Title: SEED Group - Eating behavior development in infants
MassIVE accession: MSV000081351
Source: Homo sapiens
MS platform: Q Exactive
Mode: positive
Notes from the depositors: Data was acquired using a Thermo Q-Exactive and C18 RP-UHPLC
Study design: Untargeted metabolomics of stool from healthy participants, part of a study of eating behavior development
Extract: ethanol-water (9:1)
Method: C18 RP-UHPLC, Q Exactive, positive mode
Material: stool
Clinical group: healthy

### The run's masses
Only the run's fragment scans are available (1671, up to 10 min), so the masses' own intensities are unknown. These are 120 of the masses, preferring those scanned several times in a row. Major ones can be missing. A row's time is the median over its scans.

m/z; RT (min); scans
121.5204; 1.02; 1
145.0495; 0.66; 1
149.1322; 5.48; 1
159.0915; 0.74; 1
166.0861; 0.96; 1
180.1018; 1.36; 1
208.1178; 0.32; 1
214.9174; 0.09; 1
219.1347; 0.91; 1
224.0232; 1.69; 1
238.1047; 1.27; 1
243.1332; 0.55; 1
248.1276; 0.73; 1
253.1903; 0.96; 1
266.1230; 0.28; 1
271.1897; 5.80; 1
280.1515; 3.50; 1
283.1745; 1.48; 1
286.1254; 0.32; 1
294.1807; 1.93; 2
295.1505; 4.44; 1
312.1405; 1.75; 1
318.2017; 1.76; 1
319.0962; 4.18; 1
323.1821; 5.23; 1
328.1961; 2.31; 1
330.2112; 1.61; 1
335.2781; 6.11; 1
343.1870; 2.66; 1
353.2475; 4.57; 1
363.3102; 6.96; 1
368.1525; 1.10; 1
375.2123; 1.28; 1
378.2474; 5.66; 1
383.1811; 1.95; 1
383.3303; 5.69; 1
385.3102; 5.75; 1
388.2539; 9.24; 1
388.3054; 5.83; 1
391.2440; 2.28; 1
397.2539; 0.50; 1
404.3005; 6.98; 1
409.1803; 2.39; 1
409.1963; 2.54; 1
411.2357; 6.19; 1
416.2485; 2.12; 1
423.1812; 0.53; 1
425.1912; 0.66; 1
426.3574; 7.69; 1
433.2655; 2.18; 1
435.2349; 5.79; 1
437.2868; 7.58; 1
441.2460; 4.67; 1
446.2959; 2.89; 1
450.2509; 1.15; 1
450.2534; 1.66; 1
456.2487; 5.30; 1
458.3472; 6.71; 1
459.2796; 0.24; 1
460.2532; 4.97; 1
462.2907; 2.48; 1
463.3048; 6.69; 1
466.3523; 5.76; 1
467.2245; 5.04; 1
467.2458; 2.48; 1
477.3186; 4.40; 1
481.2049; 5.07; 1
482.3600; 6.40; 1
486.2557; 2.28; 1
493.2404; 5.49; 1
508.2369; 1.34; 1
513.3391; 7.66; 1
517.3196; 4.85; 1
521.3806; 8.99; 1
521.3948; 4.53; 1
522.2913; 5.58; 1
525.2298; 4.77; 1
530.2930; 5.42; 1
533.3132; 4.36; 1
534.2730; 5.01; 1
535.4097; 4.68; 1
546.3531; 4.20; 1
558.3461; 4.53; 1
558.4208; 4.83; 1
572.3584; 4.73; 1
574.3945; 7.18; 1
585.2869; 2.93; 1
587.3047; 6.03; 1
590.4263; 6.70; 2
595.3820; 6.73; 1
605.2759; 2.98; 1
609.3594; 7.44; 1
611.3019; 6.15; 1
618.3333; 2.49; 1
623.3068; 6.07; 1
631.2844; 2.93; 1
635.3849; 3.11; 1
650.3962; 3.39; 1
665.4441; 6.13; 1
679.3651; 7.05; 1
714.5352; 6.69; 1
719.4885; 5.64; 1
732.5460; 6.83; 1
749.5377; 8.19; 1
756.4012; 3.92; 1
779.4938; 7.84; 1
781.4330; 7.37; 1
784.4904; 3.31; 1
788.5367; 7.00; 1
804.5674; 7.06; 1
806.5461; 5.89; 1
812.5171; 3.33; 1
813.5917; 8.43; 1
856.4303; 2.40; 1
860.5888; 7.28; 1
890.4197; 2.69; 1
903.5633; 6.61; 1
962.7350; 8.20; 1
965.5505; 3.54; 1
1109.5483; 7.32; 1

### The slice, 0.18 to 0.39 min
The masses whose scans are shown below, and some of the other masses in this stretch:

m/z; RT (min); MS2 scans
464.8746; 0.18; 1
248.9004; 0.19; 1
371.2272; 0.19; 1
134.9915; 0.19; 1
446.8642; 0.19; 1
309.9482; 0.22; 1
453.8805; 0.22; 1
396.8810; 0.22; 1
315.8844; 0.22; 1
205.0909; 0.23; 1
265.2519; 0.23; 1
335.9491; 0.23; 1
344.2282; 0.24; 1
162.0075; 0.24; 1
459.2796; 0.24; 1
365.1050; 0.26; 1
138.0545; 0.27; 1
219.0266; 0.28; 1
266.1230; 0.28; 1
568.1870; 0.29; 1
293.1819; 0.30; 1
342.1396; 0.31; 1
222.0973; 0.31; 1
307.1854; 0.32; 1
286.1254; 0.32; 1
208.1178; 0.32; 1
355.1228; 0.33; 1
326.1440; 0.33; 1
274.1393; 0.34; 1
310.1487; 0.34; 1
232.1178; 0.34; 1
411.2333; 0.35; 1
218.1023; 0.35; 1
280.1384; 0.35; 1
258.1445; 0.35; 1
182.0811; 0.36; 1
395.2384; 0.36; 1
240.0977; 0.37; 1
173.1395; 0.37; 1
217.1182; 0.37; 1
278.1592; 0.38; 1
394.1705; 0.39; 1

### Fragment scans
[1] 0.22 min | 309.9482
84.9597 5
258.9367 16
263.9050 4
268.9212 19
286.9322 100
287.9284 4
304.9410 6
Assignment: Likely inorganic or metal-containing ion. (p = 0.80)

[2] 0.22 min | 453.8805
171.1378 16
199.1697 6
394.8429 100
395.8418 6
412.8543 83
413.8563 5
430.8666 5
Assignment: Likely inorganic or metal-containing ion. (p = 0.80)

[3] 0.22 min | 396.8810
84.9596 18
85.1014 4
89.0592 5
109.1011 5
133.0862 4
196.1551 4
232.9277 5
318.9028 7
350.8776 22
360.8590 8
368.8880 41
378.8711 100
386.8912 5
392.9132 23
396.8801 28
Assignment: Likely inorganic or metal-containing ion. (p = 0.80)

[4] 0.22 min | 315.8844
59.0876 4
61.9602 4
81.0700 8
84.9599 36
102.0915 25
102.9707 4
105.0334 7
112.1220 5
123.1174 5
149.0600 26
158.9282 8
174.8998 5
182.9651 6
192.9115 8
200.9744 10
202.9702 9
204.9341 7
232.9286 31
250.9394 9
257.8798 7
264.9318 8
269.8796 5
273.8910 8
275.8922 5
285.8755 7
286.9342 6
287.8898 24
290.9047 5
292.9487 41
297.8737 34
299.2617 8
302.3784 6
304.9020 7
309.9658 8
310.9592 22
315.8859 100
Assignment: Likely inorganic or metal-containing ion. (p = 0.80)

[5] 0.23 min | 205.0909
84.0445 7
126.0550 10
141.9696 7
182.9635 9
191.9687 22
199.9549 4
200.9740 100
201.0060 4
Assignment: Formula: undetermined. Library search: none.

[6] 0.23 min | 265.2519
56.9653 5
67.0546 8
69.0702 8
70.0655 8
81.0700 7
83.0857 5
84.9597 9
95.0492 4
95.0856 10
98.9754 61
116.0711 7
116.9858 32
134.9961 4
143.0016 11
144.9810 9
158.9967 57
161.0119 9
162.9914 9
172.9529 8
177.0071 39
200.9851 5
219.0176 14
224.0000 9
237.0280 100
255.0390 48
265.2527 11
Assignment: Ion formula C18H33O+; adduct and structure open. A better scan would help confirm this. Some main peaks are unassigned, so the spectrum may be mixed.

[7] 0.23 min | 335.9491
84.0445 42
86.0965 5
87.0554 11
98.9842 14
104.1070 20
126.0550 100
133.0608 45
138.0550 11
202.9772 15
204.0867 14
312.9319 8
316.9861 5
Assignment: Likely inorganic or metal-containing ion. A better scan would help confirm this. (p = 0.78)

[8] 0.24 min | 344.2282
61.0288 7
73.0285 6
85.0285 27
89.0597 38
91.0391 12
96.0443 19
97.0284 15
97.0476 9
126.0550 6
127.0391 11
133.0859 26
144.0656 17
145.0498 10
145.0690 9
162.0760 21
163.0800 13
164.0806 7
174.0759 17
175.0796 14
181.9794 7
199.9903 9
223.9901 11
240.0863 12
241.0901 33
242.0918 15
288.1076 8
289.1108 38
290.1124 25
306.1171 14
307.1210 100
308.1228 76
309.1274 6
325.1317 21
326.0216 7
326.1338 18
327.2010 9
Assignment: Ion formula C14H34NO8+; adduct and structure open. A better scan would help confirm this. Some main peaks are unassigned, so the spectrum may be mixed.

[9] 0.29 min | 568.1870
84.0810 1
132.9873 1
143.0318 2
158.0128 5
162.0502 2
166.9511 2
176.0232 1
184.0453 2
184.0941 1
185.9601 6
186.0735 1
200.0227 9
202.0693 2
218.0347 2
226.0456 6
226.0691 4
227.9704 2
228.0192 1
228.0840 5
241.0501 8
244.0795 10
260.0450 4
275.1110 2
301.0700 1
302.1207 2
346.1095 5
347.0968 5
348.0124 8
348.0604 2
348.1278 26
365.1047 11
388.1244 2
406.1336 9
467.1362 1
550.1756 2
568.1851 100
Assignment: Tentatively Glycan Lacto-N-triaose, CC(=O)NC1C(OC2C(O)C(CO)OC(OC3C(CO)OC(O)C(O)C3O)C2O)OC(CO)C(O)C1O or a related isomer (C20H35NO16, [M+Na]+). A better scan would help confirm this. (p = 0.51).
Assigned peaks:
84.0810: C5H10N+
143.0318: C4H8NaO4+
184.0453: C4H10NO7+
184.0941: C7H15NNaO3+
186.0735: C6H13NNaO4+
202.0693: C6H13NNaO5+
226.0691: C8H13NNaO5+
228.0840: C8H15NNaO5+
241.0501: C14H9O4+
244.0795: C8H15NNaO6+
275.1110: C10H20NaO7+
301.0700: C16H13O6+
302.1207: C11H21NNaO7+
346.1095: C12H21NNaO9+
347.0968: C14H19O10+
365.1047: C12H22NaO11+
467.1362: C16H28NaO14+
550.1756: C20H33NNaO15+
568.1851: precursor
Ranked candidates for C20H35NO16 [M+Na]+:
Glycan Lacto-N-triaose, CC(=O)NC1C(OC2C(O)C(CO)OC(OC3C(CO)OC(O)C(O)C3O)C2O)OC(CO)C(O)C1O 0.11
beta-GlcpNAc-(1->4)-Galp-(1->4)-Glcp, CC(=O)NC1C(OC2C(CO)OC(OC3C(CO)OC(O)C(O)C3O)C(O)C2O)OC(CO)C(O)C1O 0.09
beta-GlcpNAc-(1->4)-Galp-(1->3)-Galp, CC(=O)NC1C(OC2C(CO)OC(OC3C(O)C(O)OC(CO)C3O)C(O)C2O)OC(CO)C(O)C1O 0.05
CC(=O)NC1C(OC2C(O)C(CO)OC(OC3C(O)OC(CO)C(O)C3O)C2O)OC(CO)C(O)C1O 0.03
alpha-GlcpNAc-(1->3)-[alpha-Glcp-(1->2)]-Galp, CC(=O)NC1C(OC2C(O)C(CO)OC(O)C2OC2OC(CO)C(O)C(O)C2O)OC(CO)C(O)C1O 0.03
none of these 0.69

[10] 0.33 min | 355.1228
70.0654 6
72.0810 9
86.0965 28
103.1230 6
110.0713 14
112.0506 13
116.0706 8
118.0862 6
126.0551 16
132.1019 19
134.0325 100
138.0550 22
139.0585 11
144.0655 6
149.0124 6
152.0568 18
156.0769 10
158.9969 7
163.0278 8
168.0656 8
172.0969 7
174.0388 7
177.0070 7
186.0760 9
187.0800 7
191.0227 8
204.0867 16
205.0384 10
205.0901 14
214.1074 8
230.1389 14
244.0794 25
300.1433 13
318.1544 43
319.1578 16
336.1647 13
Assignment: Fragments with one fitting formula: 172.0969 C8H14NO3+, 168.0656 C8H10NO3+, 156.0769 C6H10N3O2+, 144.0655 C6H10NO3+, 138.0550 C7H8NO2+, 132.1019 C6H14NO2+, 126.0551 C6H8NO2+, 118.0862 C5H12NO2+, 116.0706 C5H10NO2+, 112.0506 C4H6N3O+, 110.0713 C5H8N3+, 103.1230 C5H15N2+, 86.0965 C5H12N+, 72.0810 C4H10N+, 70.0654 C4H8N+. Formula: undetermined. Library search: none.

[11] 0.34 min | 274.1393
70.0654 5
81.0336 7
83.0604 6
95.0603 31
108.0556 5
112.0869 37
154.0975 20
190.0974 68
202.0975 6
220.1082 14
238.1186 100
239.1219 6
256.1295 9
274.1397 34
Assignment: C11H20N3O5+; most likely C11H19N3O5 as [M+H]+. No structure assigned. (p = 0.99).
Assigned peaks:
70.0654: C4H8N+
81.0336: C5H5O+
83.0604: C4H7N2+
95.0603: C5H7N2+
108.0556: C5H6N3+
112.0869: C5H10N3+
154.0975: C7H12N3O+
190.0974: C10H12N3O+
202.0975: C11H12N3O+
220.1082: C11H14N3O2+
238.1186: C11H16N3O3+
256.1295: C11H18N3O4+
274.1397: precursor
Ranked candidates for C11H19N3O5 [M+H]+:
O=CC(NCCc1c[nH]cn1)C(O)C(O)C(O)CO (in silico) 0.08
O=C(CNCCc1cnc[nH]1)C(O)C(O)C(O)CO (in silico) 0.05
none of these 0.87

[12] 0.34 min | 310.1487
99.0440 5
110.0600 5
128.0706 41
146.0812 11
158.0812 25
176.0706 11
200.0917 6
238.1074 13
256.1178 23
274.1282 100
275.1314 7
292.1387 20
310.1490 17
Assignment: Ion formula C12H24NO8+; adduct and structure open. (p = 0.93). Likely class: Organooxygen compounds.
Assigned peaks:
99.0440: C5H7O2+
110.0600: C6H8NO+
128.0706: C6H10NO2+
146.0812: C6H12NO3+
158.0812: C7H12NO3+
176.0706: C10H10NO2+
200.0917: C9H14NO4+
238.1074: C12H16NO4+
256.1178: C12H18NO5+
274.1282: C12H20NO6+
292.1387: C12H22NO7+
310.1490: precursor

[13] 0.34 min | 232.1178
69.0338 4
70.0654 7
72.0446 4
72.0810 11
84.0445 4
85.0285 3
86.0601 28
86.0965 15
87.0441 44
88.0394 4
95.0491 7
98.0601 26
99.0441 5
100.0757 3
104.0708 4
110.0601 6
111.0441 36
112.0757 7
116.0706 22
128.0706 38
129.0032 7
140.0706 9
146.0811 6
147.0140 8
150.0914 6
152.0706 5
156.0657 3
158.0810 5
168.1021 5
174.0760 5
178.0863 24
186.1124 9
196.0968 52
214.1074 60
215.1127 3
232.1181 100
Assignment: Ion formula C10H18NO5+; adduct and structure open. (p = 0.98).
Assigned peaks:
69.0338: C4H5O+
70.0654: C4H8N+
72.0446: C3H6NO+
72.0810: C4H10N+
84.0445: C4H6NO+
85.0285: C4H5O2+
86.0601: C4H8NO+
86.0965: C5H12N+
87.0441: C4H7O2+
88.0394: C3H6NO2+
95.0491: C6H7O+
98.0601: C5H8NO+
99.0441: C5H7O2+
100.0757: C5H10NO+
104.0708: C4H10NO2+
110.0601: C6H8NO+
111.0441: C6H7O2+
112.0757: C6H10NO+
116.0706: C5H10NO2+
128.0706: C6H10NO2+
140.0706: C7H10NO2+
146.0811: C6H12NO3+
150.0914: C9H12NO+
152.0706: C8H10NO2+
156.0657: C7H10NO3+
158.0810: C7H12NO3+
168.1021: C9H14NO2+
174.0760: C7H12NO4+
178.0863: C10H12NO2+
186.1124: C9H16NO3+
196.0968: C10H14NO3+
214.1074: C10H16NO4+
232.1181: precursor

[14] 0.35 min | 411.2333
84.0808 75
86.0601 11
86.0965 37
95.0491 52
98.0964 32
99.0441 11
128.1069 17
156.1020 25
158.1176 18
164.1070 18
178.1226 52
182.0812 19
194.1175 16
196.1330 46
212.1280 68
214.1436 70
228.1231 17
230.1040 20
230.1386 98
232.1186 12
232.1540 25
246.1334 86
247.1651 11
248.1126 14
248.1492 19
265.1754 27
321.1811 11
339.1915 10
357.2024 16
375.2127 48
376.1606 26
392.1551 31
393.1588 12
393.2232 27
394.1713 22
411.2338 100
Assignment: C17H35N2O9+; most likely C17H34N2O9 as [M+H]+. No structure assigned. (p = 0.91).
Assigned peaks:
84.0808: C5H10N+
86.0601: C4H8NO+
86.0965: C5H12N+
95.0491: C6H7O+
98.0964: C6H12N+
99.0441: C5H7O2+
128.1069: C7H14NO+
156.1020: C8H14NO2+
158.1176: C8H16NO2+
164.1070: C10H14NO+
178.1226: C11H16NO+
182.0812: C9H12NO3+
194.1175: C11H16NO2+
196.1330: C11H18NO2+
212.1280: C11H18NO3+
214.1436: C11H20NO3+
230.1386: C11H20NO4+
232.1186: C10H18NO5+
232.1540: C11H22NO4+
246.1334: C11H20NO5+
247.1651: C11H23N2O4+
248.1126: C10H18NO6+
248.1492: C11H22NO5+
265.1754: C11H25N2O5+
321.1811: C17H25N2O4+
339.1915: C17H27N2O5+
357.2024: C17H29N2O6+
375.2127: C17H31N2O7+
393.2232: C17H33N2O8+
411.2338: precursor

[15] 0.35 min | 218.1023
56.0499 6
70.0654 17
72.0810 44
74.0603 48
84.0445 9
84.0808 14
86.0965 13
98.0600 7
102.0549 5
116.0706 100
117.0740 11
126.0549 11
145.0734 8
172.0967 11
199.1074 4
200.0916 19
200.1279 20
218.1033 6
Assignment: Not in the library, but it fragments like H-thr-pro-oh (CC(O)C(N)C(=O)N1CCCC1C(=O)O) offset by +0.9840 = +O -HN. That gives C9H15NO5 ([M+H]+). The link is tentative.
Assigned peaks:
56.0499: C3H6N+
70.0654: C4H8N+
72.0810: C4H10N+
74.0603: C3H8NO+
84.0445: C4H6NO+
84.0808: C5H10N+
86.0965: C5H12N+
102.0549: C4H8NO2+
116.0706: C5H10NO2+
126.0549: C6H8NO2+
172.0967: C8H14NO3+
200.0916: C9H14NO4+
218.1033: precursor

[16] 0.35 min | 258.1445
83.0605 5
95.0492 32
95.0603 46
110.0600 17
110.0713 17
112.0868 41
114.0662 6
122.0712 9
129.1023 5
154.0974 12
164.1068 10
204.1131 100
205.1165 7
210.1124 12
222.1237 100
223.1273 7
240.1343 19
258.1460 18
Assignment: C11H20N3O4+; most likely C11H19N3O4 as [M+H]+. No structure assigned. (p = 0.94).
Assigned peaks:
83.0605: C4H7N2+
95.0492: C6H7O+
95.0603: C5H7N2+
110.0600: C6H8NO+
110.0713: C5H8N3+
112.0868: C5H10N3+
114.0662: C4H8N3O+
122.0712: C6H8N3+
129.1023: C6H13N2O+
154.0974: C7H12N3O+
164.1068: C10H14NO+
204.1131: C11H14N3O+
222.1237: C11H16N3O2+
240.1343: C11H18N3O3+
258.1460: precursor

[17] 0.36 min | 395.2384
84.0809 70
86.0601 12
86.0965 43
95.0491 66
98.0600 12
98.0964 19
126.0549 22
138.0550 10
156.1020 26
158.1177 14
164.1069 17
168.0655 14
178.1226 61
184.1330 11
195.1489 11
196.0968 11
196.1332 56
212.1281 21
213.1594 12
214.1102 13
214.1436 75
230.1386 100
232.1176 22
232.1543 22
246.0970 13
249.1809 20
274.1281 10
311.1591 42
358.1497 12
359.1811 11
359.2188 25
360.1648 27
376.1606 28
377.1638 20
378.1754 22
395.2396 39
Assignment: C17H35N2O8+; most likely C17H34N2O8 as [M+H]+. No structure assigned. (p = 0.94).
Assigned peaks:
84.0809: C5H10N+
86.0601: C4H8NO+
86.0965: C5H12N+
95.0491: C6H7O+
98.0600: C5H8NO+
98.0964: C6H12N+
126.0549: C6H8NO2+
138.0550: C7H8NO2+
156.1020: C8H14NO2+
158.1177: C8H16NO2+
164.1069: C10H14NO+
168.0655: C8H10NO3+
178.1226: C11H16NO+
184.1330: C10H18NO2+
195.1489: C11H19N2O+
196.0968: C10H14NO3+
196.1332: C11H18NO2+
212.1281: C11H18NO3+
213.1594: C11H21N2O2+
214.1102: C13H14N2O+•
214.1436: C11H20NO3+
230.1386: C11H20NO4+
232.1176: C10H18NO5+
232.1543: C11H22NO4+
249.1809: C11H25N2O4+
311.1591: C15H23N2O5+
359.2188: C17H31N2O6+
395.2396: precursor

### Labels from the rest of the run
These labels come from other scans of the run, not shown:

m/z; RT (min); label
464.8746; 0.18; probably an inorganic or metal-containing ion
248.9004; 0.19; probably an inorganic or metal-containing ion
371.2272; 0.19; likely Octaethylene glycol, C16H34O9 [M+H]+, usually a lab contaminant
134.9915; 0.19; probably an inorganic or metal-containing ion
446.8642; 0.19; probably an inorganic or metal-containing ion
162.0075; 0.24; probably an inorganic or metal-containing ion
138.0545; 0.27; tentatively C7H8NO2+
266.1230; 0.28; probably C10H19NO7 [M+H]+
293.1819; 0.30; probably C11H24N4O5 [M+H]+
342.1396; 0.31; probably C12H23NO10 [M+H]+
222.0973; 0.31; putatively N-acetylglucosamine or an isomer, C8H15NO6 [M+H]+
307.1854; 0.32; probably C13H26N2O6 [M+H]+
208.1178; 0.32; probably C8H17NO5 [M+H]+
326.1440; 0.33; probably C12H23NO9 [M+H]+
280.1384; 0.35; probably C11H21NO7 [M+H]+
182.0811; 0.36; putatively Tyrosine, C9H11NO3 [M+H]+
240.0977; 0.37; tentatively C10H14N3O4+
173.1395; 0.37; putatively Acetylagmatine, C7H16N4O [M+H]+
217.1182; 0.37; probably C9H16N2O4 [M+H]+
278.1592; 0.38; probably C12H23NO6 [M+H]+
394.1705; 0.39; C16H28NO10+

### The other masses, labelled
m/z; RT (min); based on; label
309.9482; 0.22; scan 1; probably an inorganic or metal-containing ion
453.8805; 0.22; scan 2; probably an inorganic or metal-containing ion
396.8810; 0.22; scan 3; probably an inorganic or metal-containing ion
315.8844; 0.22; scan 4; probably an inorganic or metal-containing ion
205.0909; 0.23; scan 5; unlabelled
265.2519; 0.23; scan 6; probably C18H33O+ (the spectrum may be mixed)
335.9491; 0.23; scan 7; probably an inorganic or metal-containing ion
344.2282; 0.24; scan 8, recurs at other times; probably C14H34NO8+ (the spectrum may be mixed) (perhaps background, or a peak's tail)
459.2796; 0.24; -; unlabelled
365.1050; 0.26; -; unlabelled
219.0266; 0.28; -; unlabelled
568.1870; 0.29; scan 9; tentatively Glycan Lacto-N-triaose or an isomer, C20H35NO16 [M+Na]+
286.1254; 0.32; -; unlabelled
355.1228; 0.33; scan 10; unlabelled
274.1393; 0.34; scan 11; probably C11H19N3O5 [M+H]+
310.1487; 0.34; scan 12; C12H24NO8+
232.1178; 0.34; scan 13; C10H18NO5+
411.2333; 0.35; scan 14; probably C17H34N2O9 [M+H]+
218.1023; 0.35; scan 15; probably C9H15NO5 [M+H]+
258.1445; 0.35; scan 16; probably C11H19N3O4 [M+H]+
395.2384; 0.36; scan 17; probably C17H34N2O8 [M+H]+